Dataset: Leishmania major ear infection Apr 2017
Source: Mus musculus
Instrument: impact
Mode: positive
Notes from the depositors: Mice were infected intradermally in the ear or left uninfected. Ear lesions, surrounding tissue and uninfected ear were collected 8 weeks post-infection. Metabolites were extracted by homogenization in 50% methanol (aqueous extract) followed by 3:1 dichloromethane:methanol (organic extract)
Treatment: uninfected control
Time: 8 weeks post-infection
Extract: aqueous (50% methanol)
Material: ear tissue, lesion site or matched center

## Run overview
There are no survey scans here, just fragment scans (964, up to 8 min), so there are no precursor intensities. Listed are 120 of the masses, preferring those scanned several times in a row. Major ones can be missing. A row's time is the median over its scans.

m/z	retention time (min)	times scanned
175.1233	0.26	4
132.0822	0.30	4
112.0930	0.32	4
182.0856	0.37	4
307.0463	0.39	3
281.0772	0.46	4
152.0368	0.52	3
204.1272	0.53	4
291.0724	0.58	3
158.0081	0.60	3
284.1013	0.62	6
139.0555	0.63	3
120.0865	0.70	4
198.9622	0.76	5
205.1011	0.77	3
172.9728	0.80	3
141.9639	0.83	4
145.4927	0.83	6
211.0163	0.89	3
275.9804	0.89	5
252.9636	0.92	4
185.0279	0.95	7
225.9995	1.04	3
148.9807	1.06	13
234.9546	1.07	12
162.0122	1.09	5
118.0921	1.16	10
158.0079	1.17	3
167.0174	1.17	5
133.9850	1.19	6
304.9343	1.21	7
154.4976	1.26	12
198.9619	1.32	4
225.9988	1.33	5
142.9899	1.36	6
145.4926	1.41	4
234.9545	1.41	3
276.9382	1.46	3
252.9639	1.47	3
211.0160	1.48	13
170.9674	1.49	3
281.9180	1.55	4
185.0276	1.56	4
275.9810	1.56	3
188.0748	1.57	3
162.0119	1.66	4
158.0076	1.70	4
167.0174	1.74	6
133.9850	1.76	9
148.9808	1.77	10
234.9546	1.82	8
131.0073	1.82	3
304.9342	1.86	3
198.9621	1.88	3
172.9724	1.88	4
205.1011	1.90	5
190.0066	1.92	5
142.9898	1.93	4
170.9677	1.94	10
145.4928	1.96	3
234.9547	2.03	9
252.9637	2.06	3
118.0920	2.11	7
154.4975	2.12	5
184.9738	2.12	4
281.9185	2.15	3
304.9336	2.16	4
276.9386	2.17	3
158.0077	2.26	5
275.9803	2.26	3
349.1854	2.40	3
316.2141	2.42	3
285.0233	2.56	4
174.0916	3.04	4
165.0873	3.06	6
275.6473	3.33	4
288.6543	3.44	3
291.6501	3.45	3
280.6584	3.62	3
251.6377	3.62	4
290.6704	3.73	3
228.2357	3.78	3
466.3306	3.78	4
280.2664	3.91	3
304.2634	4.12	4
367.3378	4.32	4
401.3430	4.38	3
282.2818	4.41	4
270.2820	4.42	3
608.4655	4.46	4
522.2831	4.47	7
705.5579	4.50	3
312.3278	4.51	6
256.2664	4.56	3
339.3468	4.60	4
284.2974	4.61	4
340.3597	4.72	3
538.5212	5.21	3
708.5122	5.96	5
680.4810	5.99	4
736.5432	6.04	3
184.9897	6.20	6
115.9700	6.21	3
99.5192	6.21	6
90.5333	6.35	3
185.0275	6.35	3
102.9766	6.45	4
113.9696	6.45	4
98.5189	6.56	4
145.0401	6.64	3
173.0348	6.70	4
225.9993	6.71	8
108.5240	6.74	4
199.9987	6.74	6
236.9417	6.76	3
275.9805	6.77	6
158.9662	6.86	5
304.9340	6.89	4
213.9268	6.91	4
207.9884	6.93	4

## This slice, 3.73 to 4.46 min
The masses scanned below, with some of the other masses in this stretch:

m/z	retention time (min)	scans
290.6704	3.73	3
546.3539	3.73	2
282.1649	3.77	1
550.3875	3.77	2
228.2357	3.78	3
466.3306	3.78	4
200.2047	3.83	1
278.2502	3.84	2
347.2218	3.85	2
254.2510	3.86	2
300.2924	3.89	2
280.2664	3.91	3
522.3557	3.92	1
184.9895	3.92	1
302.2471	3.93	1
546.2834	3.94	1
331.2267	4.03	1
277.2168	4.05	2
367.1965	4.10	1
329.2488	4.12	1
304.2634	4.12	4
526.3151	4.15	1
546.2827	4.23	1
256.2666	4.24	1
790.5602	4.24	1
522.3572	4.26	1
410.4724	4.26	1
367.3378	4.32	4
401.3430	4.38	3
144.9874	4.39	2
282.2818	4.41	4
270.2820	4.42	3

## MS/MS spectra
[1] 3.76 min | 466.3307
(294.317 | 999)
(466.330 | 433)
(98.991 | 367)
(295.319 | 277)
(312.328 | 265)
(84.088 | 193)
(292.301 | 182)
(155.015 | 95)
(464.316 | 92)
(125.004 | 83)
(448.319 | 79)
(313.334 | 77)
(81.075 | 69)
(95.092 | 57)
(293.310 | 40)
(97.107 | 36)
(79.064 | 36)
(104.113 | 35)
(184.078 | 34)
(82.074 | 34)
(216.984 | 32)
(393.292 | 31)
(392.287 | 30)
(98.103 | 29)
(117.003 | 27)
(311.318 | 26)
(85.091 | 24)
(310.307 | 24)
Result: Ion C23H49NO6P+, likely [M+H]+ of C23H48NO6P; structure open. Class: Glycerophospholipids.
Peaks:
  466.330: C23H49NO6P+ (precursor)
  448.319: C23H47NO5P+ (loss of H2O)
  312.328: C20H42NO+
  294.317: C20H40N+
  292.301: C20H38N+

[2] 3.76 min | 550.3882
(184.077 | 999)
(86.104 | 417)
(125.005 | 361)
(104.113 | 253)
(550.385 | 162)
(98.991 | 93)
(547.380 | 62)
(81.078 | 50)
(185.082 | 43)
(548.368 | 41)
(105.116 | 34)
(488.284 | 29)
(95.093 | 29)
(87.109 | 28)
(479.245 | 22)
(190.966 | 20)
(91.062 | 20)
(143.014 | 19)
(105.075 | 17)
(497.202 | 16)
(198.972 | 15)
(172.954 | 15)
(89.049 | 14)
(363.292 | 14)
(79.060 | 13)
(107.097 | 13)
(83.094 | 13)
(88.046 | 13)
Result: Tentatively the lipid LPC 20:1 (C28H56NO7P, [M+H]+).

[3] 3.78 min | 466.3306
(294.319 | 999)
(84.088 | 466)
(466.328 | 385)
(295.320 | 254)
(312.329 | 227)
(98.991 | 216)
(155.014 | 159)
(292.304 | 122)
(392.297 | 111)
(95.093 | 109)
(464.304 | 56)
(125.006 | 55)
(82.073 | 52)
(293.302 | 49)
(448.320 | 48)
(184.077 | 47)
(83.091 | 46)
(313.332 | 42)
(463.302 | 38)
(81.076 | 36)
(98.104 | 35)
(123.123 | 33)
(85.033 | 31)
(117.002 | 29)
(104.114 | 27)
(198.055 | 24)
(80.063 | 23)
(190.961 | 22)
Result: Tentatively the lipid LPE O-18:1 (C23H48NO6P, [M+H]+).
Peaks:
  466.328: C23H49NO6P+ (precursor)
  448.320: C23H47NO5P+ (loss of H2O)
  392.297: C20H43NO4P+ (loss of C3H6O2)
  312.329: C20H42NO+
  294.319: C20H40N+
  292.304: C20H38N+

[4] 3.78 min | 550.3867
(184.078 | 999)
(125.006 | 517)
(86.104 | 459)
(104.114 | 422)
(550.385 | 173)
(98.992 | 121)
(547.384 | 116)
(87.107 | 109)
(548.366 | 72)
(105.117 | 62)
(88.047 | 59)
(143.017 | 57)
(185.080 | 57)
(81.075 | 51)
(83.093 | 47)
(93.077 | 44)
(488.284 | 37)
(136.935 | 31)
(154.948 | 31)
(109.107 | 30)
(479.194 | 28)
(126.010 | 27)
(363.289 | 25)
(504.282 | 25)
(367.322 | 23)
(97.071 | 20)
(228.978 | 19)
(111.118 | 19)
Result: Tentatively the lipid LPC 20:1 (C28H56NO7P, [M+H]+). Some main peaks are unassigned, so the spectrum may be mixed.

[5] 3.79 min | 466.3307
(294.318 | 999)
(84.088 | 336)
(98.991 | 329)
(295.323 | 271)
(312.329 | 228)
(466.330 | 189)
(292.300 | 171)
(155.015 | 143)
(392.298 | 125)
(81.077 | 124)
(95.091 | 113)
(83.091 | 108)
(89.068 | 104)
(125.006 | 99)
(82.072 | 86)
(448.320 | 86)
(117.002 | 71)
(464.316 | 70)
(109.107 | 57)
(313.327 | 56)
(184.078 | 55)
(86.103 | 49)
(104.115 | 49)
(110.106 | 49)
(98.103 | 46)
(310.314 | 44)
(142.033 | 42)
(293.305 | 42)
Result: Tentatively the lipid LPE O-18:1 (C23H48NO6P, [M+H]+).
Peaks:
  466.330: C23H49NO6P+ (precursor)
  448.320: C23H47NO5P+ (loss of H2O)
  312.329: C20H42NO+
  310.314: C20H40NO+
  294.318: C20H40N+
  292.300: C20H38N+

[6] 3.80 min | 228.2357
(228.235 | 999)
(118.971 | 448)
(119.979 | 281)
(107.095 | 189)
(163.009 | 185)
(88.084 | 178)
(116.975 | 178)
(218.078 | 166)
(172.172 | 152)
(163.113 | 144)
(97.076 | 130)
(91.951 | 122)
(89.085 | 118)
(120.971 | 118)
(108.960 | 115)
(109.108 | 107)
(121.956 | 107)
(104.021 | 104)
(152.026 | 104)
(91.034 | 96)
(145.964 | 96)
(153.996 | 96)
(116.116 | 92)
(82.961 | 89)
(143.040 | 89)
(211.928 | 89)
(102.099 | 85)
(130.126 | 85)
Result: No annotation.

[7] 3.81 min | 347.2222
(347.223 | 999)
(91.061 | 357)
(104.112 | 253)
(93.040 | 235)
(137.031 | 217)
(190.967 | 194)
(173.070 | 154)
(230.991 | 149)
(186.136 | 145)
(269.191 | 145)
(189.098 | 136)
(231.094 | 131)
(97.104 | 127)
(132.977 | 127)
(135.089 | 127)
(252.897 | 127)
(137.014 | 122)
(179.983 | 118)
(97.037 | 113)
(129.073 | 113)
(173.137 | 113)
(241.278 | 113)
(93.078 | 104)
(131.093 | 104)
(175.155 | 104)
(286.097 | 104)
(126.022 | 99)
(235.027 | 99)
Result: Best ion formula, uncertain: C21H31O4+. This scan alone may not settle the call. Some main peaks are unassigned, so the spectrum may be mixed.

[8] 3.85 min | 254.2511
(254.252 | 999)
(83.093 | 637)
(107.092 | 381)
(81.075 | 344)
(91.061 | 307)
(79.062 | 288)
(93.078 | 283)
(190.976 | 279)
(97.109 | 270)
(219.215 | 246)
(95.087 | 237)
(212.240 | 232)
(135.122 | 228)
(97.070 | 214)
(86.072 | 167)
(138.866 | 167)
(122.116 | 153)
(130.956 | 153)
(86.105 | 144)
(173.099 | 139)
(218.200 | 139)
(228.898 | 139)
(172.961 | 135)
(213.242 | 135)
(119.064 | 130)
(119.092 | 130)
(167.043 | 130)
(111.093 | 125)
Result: Mass differences fit H2O + NH3 to 219.215, C2H2O to 212.240.

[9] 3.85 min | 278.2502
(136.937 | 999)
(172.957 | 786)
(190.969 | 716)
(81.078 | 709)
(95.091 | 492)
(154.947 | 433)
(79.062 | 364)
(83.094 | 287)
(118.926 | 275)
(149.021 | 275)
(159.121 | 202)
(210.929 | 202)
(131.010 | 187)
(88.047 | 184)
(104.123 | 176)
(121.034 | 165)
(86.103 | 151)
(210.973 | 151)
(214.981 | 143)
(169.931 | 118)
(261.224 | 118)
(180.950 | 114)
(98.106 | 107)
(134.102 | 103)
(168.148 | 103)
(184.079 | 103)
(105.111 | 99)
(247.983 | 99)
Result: Best ion formula, uncertain: C18H32NO+. This scan alone may not settle the call. Some main peaks are unassigned, so the spectrum may be mixed.

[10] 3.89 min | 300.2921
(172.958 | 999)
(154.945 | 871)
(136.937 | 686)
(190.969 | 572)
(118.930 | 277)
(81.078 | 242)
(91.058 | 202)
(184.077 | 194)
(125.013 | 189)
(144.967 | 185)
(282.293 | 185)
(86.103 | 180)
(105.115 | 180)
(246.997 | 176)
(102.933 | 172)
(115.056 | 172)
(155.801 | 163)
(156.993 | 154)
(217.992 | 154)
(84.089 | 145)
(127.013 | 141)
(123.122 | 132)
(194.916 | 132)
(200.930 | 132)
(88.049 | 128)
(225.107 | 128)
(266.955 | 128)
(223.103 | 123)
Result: Not annotated.

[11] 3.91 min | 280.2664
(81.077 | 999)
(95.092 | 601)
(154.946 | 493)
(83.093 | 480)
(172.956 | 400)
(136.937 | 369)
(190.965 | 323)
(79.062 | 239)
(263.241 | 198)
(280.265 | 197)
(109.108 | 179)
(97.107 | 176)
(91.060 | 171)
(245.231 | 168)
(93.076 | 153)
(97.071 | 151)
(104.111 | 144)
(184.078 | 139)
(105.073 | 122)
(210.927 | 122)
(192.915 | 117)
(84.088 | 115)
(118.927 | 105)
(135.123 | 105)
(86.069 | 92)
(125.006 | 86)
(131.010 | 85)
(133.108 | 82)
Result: Mass differences fit NH3 to 263.241, H2O + NH3 to 245.231.

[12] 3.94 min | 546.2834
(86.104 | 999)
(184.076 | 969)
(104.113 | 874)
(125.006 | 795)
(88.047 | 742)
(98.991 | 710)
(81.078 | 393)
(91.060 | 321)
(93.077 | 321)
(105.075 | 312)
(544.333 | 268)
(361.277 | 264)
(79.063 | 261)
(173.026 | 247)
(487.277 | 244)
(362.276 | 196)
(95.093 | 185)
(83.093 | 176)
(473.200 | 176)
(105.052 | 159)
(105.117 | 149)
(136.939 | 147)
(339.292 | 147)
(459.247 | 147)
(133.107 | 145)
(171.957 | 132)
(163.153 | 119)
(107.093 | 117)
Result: Best ion formula, uncertain: C26H45NO9P+. Some main peaks are unassigned, so the spectrum may be mixed.

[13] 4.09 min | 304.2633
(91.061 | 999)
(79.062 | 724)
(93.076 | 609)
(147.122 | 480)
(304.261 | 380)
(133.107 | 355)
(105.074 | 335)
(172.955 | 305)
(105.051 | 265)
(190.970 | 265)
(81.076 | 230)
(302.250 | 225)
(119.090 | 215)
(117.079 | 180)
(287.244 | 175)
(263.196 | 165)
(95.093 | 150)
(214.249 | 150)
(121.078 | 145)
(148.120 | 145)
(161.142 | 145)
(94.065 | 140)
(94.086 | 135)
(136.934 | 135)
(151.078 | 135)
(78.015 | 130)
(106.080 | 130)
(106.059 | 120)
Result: Best ion formula, uncertain: C20H34NO+. This scan alone may not settle the call. Some main peaks are unassigned, so the spectrum may be mixed.

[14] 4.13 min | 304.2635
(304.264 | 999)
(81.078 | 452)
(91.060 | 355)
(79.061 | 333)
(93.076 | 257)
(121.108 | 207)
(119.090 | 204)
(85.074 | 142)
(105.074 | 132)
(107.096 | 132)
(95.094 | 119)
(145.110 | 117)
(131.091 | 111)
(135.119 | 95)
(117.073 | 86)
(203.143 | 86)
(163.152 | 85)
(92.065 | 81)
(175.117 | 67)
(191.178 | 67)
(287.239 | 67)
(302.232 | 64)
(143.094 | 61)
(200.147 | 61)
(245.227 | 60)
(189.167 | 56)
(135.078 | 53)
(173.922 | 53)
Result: Best ion formula, uncertain: C20H34NO+. This scan alone may not settle the call. Some main peaks are unassigned, so the spectrum may be mixed.

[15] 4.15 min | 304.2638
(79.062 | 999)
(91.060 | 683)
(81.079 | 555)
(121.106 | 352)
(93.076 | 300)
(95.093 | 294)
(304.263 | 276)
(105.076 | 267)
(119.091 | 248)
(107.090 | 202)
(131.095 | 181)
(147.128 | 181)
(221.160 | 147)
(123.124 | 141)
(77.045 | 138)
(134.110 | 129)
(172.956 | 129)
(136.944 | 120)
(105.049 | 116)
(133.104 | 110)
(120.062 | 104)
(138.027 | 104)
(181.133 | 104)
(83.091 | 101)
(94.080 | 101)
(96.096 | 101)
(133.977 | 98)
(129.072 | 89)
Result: Best ion formula, uncertain: C20H34NO+. This scan alone may not settle the call. Some main peaks are unassigned, so the spectrum may be mixed.

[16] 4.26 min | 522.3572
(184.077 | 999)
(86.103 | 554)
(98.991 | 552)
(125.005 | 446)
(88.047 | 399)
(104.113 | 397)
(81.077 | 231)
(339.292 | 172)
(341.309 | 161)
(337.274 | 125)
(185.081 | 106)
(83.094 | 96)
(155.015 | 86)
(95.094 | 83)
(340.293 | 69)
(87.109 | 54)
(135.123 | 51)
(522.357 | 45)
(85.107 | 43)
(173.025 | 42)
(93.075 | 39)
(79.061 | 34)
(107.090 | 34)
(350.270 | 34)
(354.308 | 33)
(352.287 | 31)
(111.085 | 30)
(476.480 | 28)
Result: Composition C26H53NO7P+; not identified further. Some main peaks are unassigned, so the spectrum may be mixed.

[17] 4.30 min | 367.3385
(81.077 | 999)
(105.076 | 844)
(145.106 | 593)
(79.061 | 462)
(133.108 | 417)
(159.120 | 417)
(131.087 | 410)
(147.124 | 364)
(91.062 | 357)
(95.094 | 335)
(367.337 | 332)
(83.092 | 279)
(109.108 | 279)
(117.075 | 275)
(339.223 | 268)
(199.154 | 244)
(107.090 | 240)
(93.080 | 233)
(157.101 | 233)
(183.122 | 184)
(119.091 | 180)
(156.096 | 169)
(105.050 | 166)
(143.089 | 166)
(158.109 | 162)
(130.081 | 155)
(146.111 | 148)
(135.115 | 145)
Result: Unknown.

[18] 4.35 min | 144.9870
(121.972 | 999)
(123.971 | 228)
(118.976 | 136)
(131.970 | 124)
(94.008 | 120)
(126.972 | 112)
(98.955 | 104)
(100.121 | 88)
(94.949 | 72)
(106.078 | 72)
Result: Reads as inorganic or metal-containing ion.

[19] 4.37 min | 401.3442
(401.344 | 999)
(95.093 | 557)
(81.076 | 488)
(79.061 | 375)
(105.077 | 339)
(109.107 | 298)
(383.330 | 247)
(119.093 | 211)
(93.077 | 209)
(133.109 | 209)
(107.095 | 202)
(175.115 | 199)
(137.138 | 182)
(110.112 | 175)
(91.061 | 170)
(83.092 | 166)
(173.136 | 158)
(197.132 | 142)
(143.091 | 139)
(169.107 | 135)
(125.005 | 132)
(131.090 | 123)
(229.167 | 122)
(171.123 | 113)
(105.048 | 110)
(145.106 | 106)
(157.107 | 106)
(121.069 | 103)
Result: Best ion formula, uncertain: C27H45O2+. This scan alone may not settle the call. Some main peaks are unassigned, so the spectrum may be mixed.

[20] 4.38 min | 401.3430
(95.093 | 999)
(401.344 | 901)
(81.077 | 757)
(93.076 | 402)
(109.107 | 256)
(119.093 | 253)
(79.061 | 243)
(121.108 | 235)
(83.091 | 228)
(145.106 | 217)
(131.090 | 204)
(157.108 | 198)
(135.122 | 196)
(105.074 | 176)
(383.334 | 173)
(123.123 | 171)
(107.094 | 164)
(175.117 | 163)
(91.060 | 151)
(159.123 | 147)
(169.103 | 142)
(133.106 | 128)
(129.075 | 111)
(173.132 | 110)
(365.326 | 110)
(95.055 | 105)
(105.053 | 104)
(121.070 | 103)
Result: Best ion formula, uncertain: C27H45O2+. This scan alone may not settle the call. Some main peaks are unassigned, so the spectrum may be mixed.

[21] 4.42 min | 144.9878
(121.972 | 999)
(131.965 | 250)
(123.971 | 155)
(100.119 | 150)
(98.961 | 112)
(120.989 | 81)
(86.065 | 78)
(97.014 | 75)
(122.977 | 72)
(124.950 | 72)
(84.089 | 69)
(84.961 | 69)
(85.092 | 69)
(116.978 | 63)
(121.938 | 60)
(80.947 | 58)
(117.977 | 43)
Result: Reads as inorganic or metal-containing ion.

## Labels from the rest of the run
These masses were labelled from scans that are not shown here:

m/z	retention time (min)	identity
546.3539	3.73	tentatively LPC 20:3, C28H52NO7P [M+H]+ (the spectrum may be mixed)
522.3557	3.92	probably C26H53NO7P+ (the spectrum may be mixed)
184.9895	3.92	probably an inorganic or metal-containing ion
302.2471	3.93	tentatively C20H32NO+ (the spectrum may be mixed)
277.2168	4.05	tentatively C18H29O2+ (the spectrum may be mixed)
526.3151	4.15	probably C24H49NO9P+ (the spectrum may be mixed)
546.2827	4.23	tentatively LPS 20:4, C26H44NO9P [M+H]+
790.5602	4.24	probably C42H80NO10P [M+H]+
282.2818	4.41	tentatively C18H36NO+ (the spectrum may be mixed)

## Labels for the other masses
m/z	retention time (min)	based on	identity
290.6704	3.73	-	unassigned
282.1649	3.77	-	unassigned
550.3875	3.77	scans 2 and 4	tentatively LPC 20:1, C28H56NO7P [M+H]+
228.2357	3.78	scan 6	unassigned
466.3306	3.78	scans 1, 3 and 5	tentatively LPE O-18:1, C23H48NO6P [M+H]+
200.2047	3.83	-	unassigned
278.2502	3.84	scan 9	tentatively C18H32NO+ (the spectrum may be mixed)
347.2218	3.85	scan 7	tentatively C21H31O4+ (the spectrum may be mixed)
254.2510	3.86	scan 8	unassigned
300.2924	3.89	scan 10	unassigned
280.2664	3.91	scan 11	unassigned
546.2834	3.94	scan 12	tentatively C26H45NO9P+ (the spectrum may be mixed)
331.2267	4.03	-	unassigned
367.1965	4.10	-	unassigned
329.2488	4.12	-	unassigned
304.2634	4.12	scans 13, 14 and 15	tentatively C20H34NO+ (the spectrum may be mixed)
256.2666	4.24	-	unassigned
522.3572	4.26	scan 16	probably C26H53NO7P+ (the spectrum may be mixed)
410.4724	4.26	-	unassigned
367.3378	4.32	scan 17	unassigned
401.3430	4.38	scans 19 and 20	tentatively C27H45O2+ (the spectrum may be mixed)
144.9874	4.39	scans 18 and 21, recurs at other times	probably an inorganic or metal-containing ion (perhaps background, or a peak's tail)
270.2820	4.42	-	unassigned